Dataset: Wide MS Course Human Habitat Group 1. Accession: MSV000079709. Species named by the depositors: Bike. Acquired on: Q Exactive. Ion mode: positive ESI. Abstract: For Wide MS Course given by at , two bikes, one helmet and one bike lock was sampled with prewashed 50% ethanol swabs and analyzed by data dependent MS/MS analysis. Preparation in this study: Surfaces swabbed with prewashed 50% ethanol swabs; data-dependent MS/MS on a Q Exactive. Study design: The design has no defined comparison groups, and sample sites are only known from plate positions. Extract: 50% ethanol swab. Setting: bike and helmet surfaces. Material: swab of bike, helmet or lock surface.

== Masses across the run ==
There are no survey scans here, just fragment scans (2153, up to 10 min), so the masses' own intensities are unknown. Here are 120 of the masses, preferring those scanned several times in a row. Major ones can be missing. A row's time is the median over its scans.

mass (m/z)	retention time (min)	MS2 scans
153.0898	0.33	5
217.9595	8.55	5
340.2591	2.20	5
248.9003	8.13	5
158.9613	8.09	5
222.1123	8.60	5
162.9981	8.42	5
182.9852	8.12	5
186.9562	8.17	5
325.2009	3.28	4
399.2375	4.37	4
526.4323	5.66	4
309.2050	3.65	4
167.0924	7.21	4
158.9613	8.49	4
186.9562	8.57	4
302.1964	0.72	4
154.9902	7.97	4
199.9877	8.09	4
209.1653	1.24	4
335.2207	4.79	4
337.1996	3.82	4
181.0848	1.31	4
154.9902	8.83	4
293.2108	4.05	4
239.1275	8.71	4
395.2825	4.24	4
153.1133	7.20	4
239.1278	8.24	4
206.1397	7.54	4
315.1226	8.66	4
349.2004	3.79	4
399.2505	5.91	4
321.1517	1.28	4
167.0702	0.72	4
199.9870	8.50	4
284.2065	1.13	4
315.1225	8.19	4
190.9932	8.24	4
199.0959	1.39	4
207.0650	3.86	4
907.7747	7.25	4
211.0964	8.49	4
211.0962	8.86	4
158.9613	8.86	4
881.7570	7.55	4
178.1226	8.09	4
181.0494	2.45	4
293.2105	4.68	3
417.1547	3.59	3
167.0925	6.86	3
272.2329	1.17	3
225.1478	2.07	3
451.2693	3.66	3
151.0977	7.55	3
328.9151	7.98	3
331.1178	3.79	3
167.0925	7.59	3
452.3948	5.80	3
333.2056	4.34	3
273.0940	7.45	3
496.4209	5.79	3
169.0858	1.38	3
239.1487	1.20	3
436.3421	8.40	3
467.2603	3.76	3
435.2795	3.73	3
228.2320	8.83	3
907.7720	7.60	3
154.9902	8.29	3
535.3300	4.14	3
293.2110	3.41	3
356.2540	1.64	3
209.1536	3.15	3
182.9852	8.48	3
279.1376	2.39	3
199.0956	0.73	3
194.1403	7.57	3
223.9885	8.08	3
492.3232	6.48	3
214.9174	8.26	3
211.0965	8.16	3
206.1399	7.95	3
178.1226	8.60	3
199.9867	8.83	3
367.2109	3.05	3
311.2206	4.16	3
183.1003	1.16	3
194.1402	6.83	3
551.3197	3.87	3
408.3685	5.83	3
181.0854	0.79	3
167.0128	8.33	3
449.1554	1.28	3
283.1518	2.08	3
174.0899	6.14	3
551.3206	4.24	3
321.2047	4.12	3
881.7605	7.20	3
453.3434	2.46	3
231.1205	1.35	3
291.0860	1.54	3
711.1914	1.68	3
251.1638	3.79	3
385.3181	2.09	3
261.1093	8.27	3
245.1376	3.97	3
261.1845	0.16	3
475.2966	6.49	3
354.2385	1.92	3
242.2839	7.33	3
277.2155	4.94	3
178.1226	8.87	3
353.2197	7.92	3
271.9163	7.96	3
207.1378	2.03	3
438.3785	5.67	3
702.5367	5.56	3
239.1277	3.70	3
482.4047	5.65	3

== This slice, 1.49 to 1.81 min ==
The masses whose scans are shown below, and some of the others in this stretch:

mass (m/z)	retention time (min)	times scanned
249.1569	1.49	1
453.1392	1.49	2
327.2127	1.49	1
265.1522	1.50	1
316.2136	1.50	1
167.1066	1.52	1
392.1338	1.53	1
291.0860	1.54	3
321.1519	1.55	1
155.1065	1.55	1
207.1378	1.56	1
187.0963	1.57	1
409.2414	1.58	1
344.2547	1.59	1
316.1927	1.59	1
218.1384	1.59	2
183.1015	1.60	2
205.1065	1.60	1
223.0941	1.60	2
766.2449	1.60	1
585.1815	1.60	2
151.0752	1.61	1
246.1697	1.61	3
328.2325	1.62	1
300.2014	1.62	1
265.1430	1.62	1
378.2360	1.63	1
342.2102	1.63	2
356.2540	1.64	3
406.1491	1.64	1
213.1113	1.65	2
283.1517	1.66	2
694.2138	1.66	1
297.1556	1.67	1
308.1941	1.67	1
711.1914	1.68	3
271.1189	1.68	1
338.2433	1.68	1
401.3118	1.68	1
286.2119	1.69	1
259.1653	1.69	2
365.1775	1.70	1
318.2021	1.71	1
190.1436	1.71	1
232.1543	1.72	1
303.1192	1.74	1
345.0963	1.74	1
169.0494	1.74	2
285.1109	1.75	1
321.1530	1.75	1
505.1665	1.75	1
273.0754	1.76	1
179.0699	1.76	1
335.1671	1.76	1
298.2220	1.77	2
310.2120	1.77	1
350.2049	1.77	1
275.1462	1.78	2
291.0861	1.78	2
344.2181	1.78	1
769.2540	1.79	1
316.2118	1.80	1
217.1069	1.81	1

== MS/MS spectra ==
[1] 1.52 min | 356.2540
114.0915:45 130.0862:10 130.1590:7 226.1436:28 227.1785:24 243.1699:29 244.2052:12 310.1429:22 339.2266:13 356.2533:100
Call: Ion formula C18H34N3O4+; adduct and structure open. Confidence 0.99.
Annotated peaks:
  356.2533 = precursor
  339.2266 = C18H31N2O4+ (NH3 lost)
  244.2052 = C17H26N+
  243.1699 = C12H23N2O3+
  226.1436 = C12H20NO3+
  130.1590 = C8H20N+
  130.0862 = C6H12NO2+
  114.0915 = C6H12NO+

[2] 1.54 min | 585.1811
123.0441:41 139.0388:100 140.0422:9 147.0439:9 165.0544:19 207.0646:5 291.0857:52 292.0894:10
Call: Ion formula C26H33O15+; adduct and structure open. Confidence 1.00. Likely class: Flavonoids.
Annotated peaks:
  291.0857 = C15H15O6+
  207.0646 = C11H11O4+
  165.0544 = C9H9O3+
  147.0439 = C9H7O2+
  139.0388 = C7H7O3+
  123.0441 = C7H7O2+

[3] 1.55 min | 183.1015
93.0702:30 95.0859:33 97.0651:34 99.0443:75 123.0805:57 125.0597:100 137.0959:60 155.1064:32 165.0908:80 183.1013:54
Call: Ion formula C10H15O3+; adduct and structure open. Confidence 1.00.
Annotated peaks:
  183.1013 = precursor
  165.0908 = C10H13O2+ (H2O lost)
  155.1064 = C9H15O2+ (CO lost)
  137.0959 = C9H13O+ (CH2O2 lost)
  125.0597 = C7H9O2+ (C3H6O lost)
  99.0443 = C5H7O2+ (C5H8O lost)
  97.0651 = C6H9O+ (C4H6O2 lost)
  95.0859 = C7H11+ (C3H4O3 lost)
  93.0702 = C7H9+ (C3H6O3 lost)

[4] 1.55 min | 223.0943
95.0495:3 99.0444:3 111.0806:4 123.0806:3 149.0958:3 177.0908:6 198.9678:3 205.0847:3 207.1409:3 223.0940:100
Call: Tentative composition C10H16NaO4+. Confidence 0.69.
Annotated peaks:
  223.0940 = precursor
  149.0958 = C10H13O+
  111.0806 = C7H11O+
  99.0444 = C5H7O2+
  95.0495 = C6H7O+

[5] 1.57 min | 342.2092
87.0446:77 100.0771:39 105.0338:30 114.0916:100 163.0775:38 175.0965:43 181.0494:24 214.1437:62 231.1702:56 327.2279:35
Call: By mass alone: 114.0916 C6H12NO+, 87.0446 C4H7O2+. No formula scored well. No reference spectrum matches.

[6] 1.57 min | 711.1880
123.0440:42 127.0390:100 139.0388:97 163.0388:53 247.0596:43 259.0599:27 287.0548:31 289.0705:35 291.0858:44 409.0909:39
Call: C35H35O16+; most likely C35H34O16 as [M+H]+. No structure assigned. Confidence 0.98. Likely class: Flavonoids.
Annotated peaks:
  409.0909 = C22H17O8+
  291.0858 = C15H15O6+
  289.0705 = C15H13O6+
  287.0548 = C15H11O6+
  259.0599 = C14H11O5+
  247.0596 = C13H11O5+
  163.0388 = C9H7O3+
  139.0388 = C7H7O3+
  127.0390 = C6H7O3+
  123.0440 = C7H7O2+
Structure candidates for C35H34O16 [M+H]+, most likely first:
  Oc1cc(O)c2c(c1)OC(c1ccc(O)c(O)c1)C(OC1OCC(O)C(O)C1O)C2c1c(O)cc(O)c2c1OC(c1ccc(O)c(O)c1)C(O)C2 (in silico) 0.16
  Oc1cc(O)c2c(c1)OC(c1ccc(O)c(O)c1)C(O)C2c1c(OC2OCC(O)C(O)C2O)cc(O)c2c1OC(c1ccc(O)c(O)c1)C(O)C2 0.06
  none of these 0.78

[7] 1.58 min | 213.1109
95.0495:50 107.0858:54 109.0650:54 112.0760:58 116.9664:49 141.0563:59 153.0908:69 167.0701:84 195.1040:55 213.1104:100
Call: Precursor loses C2H6O to 167.0701, C2H4O2 to 153.0908. By mass alone: 109.0650 C7H9O+, 107.0858 C8H11+, 95.0495 C6H7O+. No formula scored well. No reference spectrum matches.

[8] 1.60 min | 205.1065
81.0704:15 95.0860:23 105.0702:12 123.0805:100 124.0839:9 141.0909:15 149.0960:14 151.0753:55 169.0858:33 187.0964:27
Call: C9H17O5+; most likely C9H16O5 as [M+H]+. No structure assigned. Confidence 0.99.
Annotated peaks:
  187.0964 = C9H15O4+ (H2O lost)
  169.0858 = C9H13O3+ (2 H2O lost)
  151.0753 = C9H11O2+ (3 H2O lost)
  141.0909 = C8H13O2+ (CH2O2 + H2O lost)
  105.0702 = C8H9+
  95.0860 = C7H11+
  81.0704 = C6H9+

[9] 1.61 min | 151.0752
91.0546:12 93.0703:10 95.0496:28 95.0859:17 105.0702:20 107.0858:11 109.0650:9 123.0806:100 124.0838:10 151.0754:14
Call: Ion formula C9H11O2+; adduct and structure open. Confidence 1.00.
Annotated peaks:
  151.0754 = precursor
  109.0650 = C7H9O+ (C2H2O lost)
  107.0858 = C8H11+ (CO2 lost)
  105.0702 = C8H9+ (CH2O2 lost)
  95.0859 = C7H11+ (C2O2 lost)
  95.0496 = C6H7O+ (C3H4O lost)
  93.0703 = C7H9+ (C2H2O2 lost)
  91.0546 = C7H7+ (C2H4O2 lost)

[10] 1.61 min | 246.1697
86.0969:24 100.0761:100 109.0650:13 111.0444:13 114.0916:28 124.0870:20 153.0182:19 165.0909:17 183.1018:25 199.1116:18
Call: Tentative composition C12H24NO4+. Confidence 0.81.
Annotated peaks:
  183.1018 = C10H15O3+
  165.0909 = C10H13O2+
  114.0916 = C6H12NO+
  111.0444 = C6H7O2+
  109.0650 = C7H9O+
  100.0761 = C5H10NO+
  86.0969 = C5H12N+

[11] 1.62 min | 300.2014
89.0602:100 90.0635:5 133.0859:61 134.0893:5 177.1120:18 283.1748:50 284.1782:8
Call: [M+NH4]+ of C12H26O7: Hexaethylene glycol, OCCOCCOCCOCCOCCOCCO. Confidence 0.94. Likely class: Organooxygen compounds.
Annotated peaks:
  283.1748 = C12H27O7+ (NH3 lost)
  133.0859 = C6H13O3+ from *CCOCCOCCO
  89.0602 = C4H9O2+ from *CCOCCO
Structure candidates for C12H26O7 [M+NH4]+, most likely first:
  Hexaethylene glycol, OCCOCCOCCOCCOCCOCCO 0.94
  none of these 0.06

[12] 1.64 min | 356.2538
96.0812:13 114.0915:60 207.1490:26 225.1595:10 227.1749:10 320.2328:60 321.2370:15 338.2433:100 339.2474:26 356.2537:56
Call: Ion formula C18H34N3O4+; adduct and structure open. Confidence 0.98.
Annotated peaks:
  356.2537 = precursor
  338.2433 = C18H32N3O3+ (H2O lost)
  320.2328 = C18H30N3O2+ (2 H2O lost)
  227.1749 = C12H23N2O2+
  225.1595 = C12H21N2O2+
  207.1490 = C12H19N2O+
  114.0915 = C6H12NO+
  96.0812 = C6H10N+

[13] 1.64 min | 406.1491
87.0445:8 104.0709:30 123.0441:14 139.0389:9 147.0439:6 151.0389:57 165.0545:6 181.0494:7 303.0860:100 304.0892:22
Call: C20H24NO8+; most likely C20H23NO8 as [M+H]+. No structure assigned. Confidence 0.95. Likely class: Flavonoids.
Annotated peaks:
  303.0860 = C16H15O6+
  181.0494 = C9H9O4+
  165.0545 = C9H9O3+
  151.0389 = C8H7O3+
  147.0439 = C9H7O2+
  139.0389 = C7H7O3+
  123.0441 = C7H7O2+
  104.0709 = C4H10NO2+
  87.0445 = C4H7O2+
Structure candidates for C20H23NO8 [M+H]+, most likely first:
  O=C(O)CCCNCc1c(O)cc(O)c2c1OC(c1ccc(O)c(O)c1)C(O)C2 (in silico) 0.20
  none of these 0.80

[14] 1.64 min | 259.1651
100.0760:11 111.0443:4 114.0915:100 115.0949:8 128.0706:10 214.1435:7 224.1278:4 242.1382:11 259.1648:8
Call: C12H23N2O4+; most likely C12H22N2O4 as [M+H]+. No structure assigned. Confidence 0.96.
Annotated peaks:
  259.1648 = precursor
  242.1382 = C12H20NO4+ (NH3 lost)
  224.1278 = C12H18NO3+ (H2O + NH3 lost)
  214.1435 = C11H20NO3+ (CH3NO lost)
  128.0706 = C6H10NO2+
  114.0915 = C6H12NO+
  111.0443 = C6H7O2+
  100.0760 = C5H10NO+
Structure candidates for C12H22N2O4 [M+H]+, most likely first:
  NC(=O)CCCCCNC(=O)CCCCC(=O)O (in silico) 0.15
  none of these 0.85

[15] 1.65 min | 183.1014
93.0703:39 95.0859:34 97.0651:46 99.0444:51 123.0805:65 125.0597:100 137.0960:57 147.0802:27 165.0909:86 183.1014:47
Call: Ion formula C10H15O3+; adduct and structure open. Confidence 1.00.
Annotated peaks:
  183.1014 = precursor
  165.0909 = C10H13O2+ (H2O lost)
  147.0802 = C10H11O+ (2 H2O lost)
  137.0960 = C9H13O+ (CH2O2 lost)
  125.0597 = C7H9O2+ (C3H6O lost)
  99.0444 = C5H7O2+ (C5H8O lost)
  97.0651 = C6H9O+ (C4H6O2 lost)
  95.0859 = C7H11+ (C3H4O3 lost)
  93.0703 = C7H9+ (C3H6O3 lost)

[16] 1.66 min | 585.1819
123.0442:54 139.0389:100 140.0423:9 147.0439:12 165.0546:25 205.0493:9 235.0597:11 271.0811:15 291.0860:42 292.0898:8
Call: Ion formula C26H33O15+; adduct and structure open. Confidence 1.00. Likely class: Flavonoids.
Annotated peaks:
  291.0860 = C15H15O6+
  271.0811 = C12H15O7+
  235.0597 = C12H11O5+
  205.0493 = C11H9O4+
  165.0546 = C9H9O3+
  147.0439 = C9H7O2+
  139.0389 = C7H7O3+
  123.0442 = C7H7O2+

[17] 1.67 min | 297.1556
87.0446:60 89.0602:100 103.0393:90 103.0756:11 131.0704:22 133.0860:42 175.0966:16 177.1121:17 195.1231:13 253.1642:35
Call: Reads as magnesium adduct ion (MgC17H23NO2+). Confidence 0.78.

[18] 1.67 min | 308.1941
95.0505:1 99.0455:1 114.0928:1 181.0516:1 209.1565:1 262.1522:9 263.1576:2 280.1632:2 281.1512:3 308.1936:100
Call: Tentatively 6-acetamido-N-(4-acetamidobutyl)hexanamide, CC(=O)NCCCCCC(=O)NCCCCNC(C)=O (C14H27N3O3, [M+Na]+). This ion alone may not settle the call. Confidence 0.54.
Annotated peaks:
  308.1936 = precursor
  280.1632 = C12H23N3NaO3+ (C2H4 lost)
  262.1522 = C12H21N3NaO2+ (C2H6O lost)

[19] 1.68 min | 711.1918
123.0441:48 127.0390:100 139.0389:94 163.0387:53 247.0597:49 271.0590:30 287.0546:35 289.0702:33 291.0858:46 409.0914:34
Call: C35H35O16+; most likely C35H34O16 as [M+H]+. No structure assigned. Confidence 0.98. Likely class: Flavonoids.
Annotated peaks:
  409.0914 = C22H17O8+
  291.0858 = C15H15O6+
  289.0702 = C15H13O6+
  287.0546 = C15H11O6+
  247.0597 = C13H11O5+
  163.0387 = C9H7O3+
  139.0389 = C7H7O3+
  127.0390 = C6H7O3+
  123.0441 = C7H7O2+
Structure candidates for C35H34O16 [M+H]+, most likely first:
  Oc1cc(O)c2c(c1)OC(c1ccc(O)c(O)c1)C(OC1OCC(O)C(O)C1O)C2c1c(O)cc(O)c2c1OC(c1ccc(O)c(O)c1)C(O)C2 (in silico) 0.16
  Oc1cc(O)c2c(c1)OC(c1ccc(O)c(O)c1)C(O)C2c1c(OC2OCC(O)C(O)C2O)cc(O)c2c1OC(c1ccc(O)c(O)c1)C(O)C2 0.06
  none of these 0.78

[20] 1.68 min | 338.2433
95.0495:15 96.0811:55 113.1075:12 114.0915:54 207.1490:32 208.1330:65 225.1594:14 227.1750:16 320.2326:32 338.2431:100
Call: Ion formula C18H32N3O3+; adduct and structure open. Confidence 1.00.
Annotated peaks:
  338.2431 = precursor
  320.2326 = C18H30N3O2+ (H2O lost)
  227.1750 = C12H23N2O2+
  225.1594 = C12H21N2O2+
  208.1330 = C12H18NO2+
  207.1490 = C12H19N2O+
  114.0915 = C6H12NO+
  113.1075 = C6H13N2+
  96.0811 = C6H10N+
  95.0495 = C6H7O+

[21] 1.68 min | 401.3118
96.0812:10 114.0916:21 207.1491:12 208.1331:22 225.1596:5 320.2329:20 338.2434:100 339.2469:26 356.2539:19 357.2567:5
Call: Precursor loses C2H7N to 356.2539. By mass alone: 114.0916 C6H12NO+, 96.0812 C6H10N+. Candidate ion formulas, none certain: C20H41N4O4+, score 0.33. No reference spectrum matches.

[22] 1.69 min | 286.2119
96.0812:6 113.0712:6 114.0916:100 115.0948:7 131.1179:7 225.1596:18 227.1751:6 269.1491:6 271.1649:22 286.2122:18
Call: Elutes with scan 18, and together they fit one molecule, C14H27N3O3, as [M+Na]+ there and [M+H]+ here. Tentatively 6-acetamido-N-(4-acetamidobutyl)hexanamide, CC(=O)NCCCCCC(=O)NCCCCNC(C)=O (C14H27N3O3, [M+H]+). Confidence 0.59.
Annotated peaks:
  286.2122 = precursor
  227.1751 = C12H23N2O2+ (C2H5NO lost)
  225.1596 = C12H21N2O2+ (C2H7NO lost)
  131.1179 = C6H15N2O+
  114.0916 = C6H12NO+
  113.0712 = C5H9N2O+
  96.0812 = C6H10N+
Structure candidates for C14H27N3O3 [M+H]+, most likely first:
  6-acetamido-N-(4-acetamidobutyl)hexanamide, CC(=O)NCCCCCC(=O)NCCCCNC(C)=O 0.59
  none of these 0.41

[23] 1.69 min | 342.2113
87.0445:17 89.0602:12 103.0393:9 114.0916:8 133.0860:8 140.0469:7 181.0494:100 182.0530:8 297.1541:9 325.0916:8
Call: Tentative composition C14H32NO8+. Confidence 0.67.
Annotated peaks:
  297.1541 = C12H25O8+ (C2H7N lost)
  181.0494 = C9H9O4+
  133.0860 = C6H13O3+
  103.0393 = C4H7O3+
  89.0602 = C4H9O2+
  87.0445 = C4H7O2+

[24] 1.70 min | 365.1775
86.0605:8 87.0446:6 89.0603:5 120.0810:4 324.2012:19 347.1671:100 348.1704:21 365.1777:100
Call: Precursor loses H2O to 347.1671. By mass alone: 87.0446 C4H7O2+, 86.0605 C4H8NO+. No formula scored well. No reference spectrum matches.

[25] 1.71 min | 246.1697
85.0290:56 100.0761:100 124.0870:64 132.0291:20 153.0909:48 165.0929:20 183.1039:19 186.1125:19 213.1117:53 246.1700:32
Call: Tentative composition C12H24NO4+.

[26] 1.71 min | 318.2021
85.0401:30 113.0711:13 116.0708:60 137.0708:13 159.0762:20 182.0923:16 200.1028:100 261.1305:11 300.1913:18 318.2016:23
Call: Tentative composition C14H28N3O5+. Confidence 0.61.
Annotated peaks:
  318.2016 = precursor
  300.1913 = C14H26N3O4+ (H2O lost)
  200.1028 = C8H14N3O3+
  159.0762 = C6H11N2O3+
  137.0708 = C7H9N2O+
  116.0708 = C5H10NO2+
  113.0711 = C5H9N2O+
  85.0401 = C3H5N2O+

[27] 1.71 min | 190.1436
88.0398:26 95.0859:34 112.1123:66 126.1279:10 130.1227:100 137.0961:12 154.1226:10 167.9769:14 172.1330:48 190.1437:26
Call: C9H20NO3+; most likely C9H19NO3 as [M+H]+. No structure assigned. Confidence 1.00. Likely class: Carboxylic acids and derivatives.
Annotated peaks:
  190.1437 = precursor
  172.1330 = C9H18NO2+ (H2O lost)
  154.1226 = C9H16NO+ (2 H2O lost)
  137.0961 = C9H13O+ (2 H2O + NH3 lost)
  130.1227 = C7H16NO+ (C2H4O2 lost)
  126.1279 = C8H16N+ (CH2O2 + H2O lost)
  112.1123 = C7H14N+ (C2H6O3 lost)
  95.0859 = C7H11+
  88.0398 = C3H6NO2+
Structure candidates for C9H19NO3 [M+H]+, most likely first:
  CCCCCC(O)C(N)CC(=O)O (in silico) 0.13
  none of these 0.87

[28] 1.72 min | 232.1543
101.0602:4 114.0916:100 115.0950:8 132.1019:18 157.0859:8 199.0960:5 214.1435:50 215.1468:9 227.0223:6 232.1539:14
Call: Ion formula C11H22NO4+; adduct and structure open. Confidence 1.00.
Annotated peaks:
  232.1539 = precursor
  214.1435 = C11H20NO3+ (H2O lost)
  157.0859 = C8H13O3+ (C3H9NO lost)
  132.1019 = C6H14NO2+
  114.0916 = C6H12NO+
  101.0602 = C5H9O2+

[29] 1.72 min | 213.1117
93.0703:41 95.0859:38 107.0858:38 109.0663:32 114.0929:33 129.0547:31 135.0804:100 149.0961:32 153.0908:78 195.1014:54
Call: C11H17O4+; most likely C11H16O4 as [M+H]+. No structure assigned. A better scan would help confirm this. Confidence 0.71.
Annotated peaks:
  195.1014 = C11H15O3+ (H2O lost)
  153.0908 = C9H13O2+ (C2H4O2 lost)
  149.0961 = C10H13O+ (CH2O2 + H2O lost)
  129.0547 = C6H9O3+ (C5H8O lost)
  107.0858 = C8H11+
  95.0859 = C7H11+
  93.0703 = C7H9+

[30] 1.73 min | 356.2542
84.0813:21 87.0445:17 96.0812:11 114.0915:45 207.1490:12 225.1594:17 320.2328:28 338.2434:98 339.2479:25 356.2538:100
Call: Ion formula C18H34N3O4+; adduct and structure open. Confidence 1.00.
Annotated peaks:
  356.2538 = precursor
  338.2434 = C18H32N3O3+ (H2O lost)
  320.2328 = C18H30N3O2+ (2 H2O lost)
  225.1594 = C12H21N2O2+
  207.1490 = C12H19N2O+
  114.0915 = C6H12NO+
  96.0812 = C6H10N+
  87.0445 = C4H7O2+
  84.0813 = C5H10N+

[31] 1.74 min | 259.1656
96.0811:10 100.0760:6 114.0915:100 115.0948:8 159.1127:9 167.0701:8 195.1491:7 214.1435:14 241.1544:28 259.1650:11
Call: C12H23N2O4+; most likely C12H22N2O4 as [M+H]+. No structure assigned. Confidence 0.80.
Annotated peaks:
  259.1650 = precursor
  241.1544 = C12H21N2O3+ (H2O lost)
  214.1435 = C11H20NO3+ (CH3NO lost)
  195.1491 = C11H19N2O+ (CH2O2 + H2O lost)
  167.0701 = C9H11O3+
  159.1127 = C7H15N2O2+
  114.0915 = C6H12NO+
  100.0760 = C5H10NO+
  96.0811 = C6H10N+

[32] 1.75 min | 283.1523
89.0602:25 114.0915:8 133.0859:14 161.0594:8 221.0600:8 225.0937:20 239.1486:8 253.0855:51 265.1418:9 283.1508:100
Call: Tentative composition C13H24NaO5+.

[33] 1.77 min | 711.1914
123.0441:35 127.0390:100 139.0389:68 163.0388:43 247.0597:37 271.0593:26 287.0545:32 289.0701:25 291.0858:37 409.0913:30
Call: C35H35O16+; most likely C35H34O16 as [M+H]+. No structure assigned. Confidence 0.98. Likely class: Flavonoids.
Annotated peaks:
  409.0913 = C22H17O8+
  291.0858 = C15H15O6+
  289.0701 = C15H13O6+
  287.0545 = C15H11O6+
  271.0593 = C15H11O5+
  247.0597 = C13H11O5+
  163.0388 = C9H7O3+
  139.0389 = C7H7O3+
  127.0390 = C6H7O3+
  123.0441 = C7H7O2+
Structure candidates for C35H34O16 [M+H]+, most likely first:
  Oc1cc(O)c2c(c1)OC(c1ccc(O)c(O)c1)C(OC1OCC(O)C(O)C1O)C2c1c(O)cc(O)c2c1OC(c1ccc(O)c(O)c1)C(O)C2 (in silico) 0.16
  Oc1cc(O)c2c(c1)OC(c1ccc(O)c(O)c1)C(O)C2c1c(OC2OCC(O)C(O)C2O)cc(O)c2c1OC(c1ccc(O)c(O)c1)C(O)C2 0.06
  none of these 0.78

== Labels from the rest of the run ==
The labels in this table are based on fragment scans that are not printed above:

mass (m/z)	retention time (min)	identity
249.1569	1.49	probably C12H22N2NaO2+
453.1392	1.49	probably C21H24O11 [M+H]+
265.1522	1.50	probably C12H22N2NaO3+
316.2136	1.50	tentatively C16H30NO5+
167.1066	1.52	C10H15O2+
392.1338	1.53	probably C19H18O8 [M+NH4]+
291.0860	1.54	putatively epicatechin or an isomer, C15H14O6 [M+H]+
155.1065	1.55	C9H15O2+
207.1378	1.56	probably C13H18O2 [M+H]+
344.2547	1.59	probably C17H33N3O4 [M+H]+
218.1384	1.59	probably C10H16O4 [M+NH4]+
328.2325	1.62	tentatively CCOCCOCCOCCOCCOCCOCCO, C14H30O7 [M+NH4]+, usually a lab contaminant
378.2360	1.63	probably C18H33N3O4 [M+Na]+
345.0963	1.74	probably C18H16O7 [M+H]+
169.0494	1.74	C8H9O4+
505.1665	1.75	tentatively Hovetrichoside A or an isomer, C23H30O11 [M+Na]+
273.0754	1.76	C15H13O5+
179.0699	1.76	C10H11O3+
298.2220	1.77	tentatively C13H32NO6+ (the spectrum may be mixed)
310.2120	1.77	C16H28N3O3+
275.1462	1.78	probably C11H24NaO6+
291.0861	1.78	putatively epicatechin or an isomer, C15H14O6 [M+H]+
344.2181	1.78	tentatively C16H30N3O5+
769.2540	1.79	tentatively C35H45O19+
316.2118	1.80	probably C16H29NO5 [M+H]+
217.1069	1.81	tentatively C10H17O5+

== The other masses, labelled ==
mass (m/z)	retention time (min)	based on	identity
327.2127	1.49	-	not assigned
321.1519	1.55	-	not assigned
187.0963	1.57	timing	probably [M+H-H2O]+ of the molecule that gives 205.1065 (C9H16O5)
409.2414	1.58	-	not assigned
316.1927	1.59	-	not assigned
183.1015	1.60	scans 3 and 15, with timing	probably [M+H-H2O]+ of the molecule that gives 218.1384 (C10H16O4)
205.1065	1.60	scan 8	probably C9H16O5 [M+H]+
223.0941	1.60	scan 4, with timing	probably [M+Na]+ of the molecule that gives 218.1384 (C10H16O4)
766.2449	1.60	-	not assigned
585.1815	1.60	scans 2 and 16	C26H33O15+
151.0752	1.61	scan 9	C9H11O2+
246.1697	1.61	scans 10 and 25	tentatively C12H24NO4+
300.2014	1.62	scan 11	Hexaethylene glycol, C12H26O7 [M+NH4]+, usually a lab contaminant
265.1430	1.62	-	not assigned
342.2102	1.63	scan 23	tentatively C14H32NO8+
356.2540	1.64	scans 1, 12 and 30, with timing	probably [M+H]+ of the molecule that gives 378.2360 (C18H33N3O4)
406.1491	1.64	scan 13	probably C20H23NO8 [M+H]+
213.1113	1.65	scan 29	probably C11H16O4 [M+H]+
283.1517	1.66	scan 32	tentatively C13H24NaO5+
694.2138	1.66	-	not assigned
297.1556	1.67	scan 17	probably a magnesium adduct ion
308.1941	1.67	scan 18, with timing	probably [M+Na]+ of the molecule that gives 286.2119 (tentatively 6-acetamido-N-(4-acetamidobutyl)hexanamide), usually a lab contaminant
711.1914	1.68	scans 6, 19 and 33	probably C35H34O16 [M+H]+
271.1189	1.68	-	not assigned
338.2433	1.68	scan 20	C18H32N3O3+
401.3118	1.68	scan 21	not assigned
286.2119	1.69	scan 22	tentatively 6-acetamido-N-(4-acetamidobutyl)hexanamide, C14H27N3O3 [M+H]+, usually a lab contaminant
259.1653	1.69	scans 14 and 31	probably C12H22N2O4 [M+H]+
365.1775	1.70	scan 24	not assigned
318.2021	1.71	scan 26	tentatively C14H28N3O5+
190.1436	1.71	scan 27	probably C9H19NO3 [M+H]+
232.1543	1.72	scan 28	C11H22NO4+
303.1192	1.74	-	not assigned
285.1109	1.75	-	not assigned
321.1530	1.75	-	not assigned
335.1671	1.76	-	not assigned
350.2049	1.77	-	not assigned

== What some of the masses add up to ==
- At 1.59 min, 3 masses probably come from one molecule, C10H16O4: 218.1384 [M+NH4]+, 223.0941 [M+Na]+ and 183.1015 [M+H-H2O]+.
- At 1.60 min, 2 masses probably come from one molecule, C9H16O5: 205.1065 [M+H]+ and 187.0963 [M+H-H2O]+.
- At 1.63 min, 2 masses probably come from one molecule, C18H33N3O4: 378.2360 [M+Na]+ and 356.2540 [M+H]+.
- At 1.69 min, 2 masses probably come from one molecule, tentatively 6-acetamido-N-(4-acetamidobutyl)hexanamide (C14H27N3O3), usually a lab contaminant: 286.2119 [M+H]+ and 308.1941 [M+Na]+.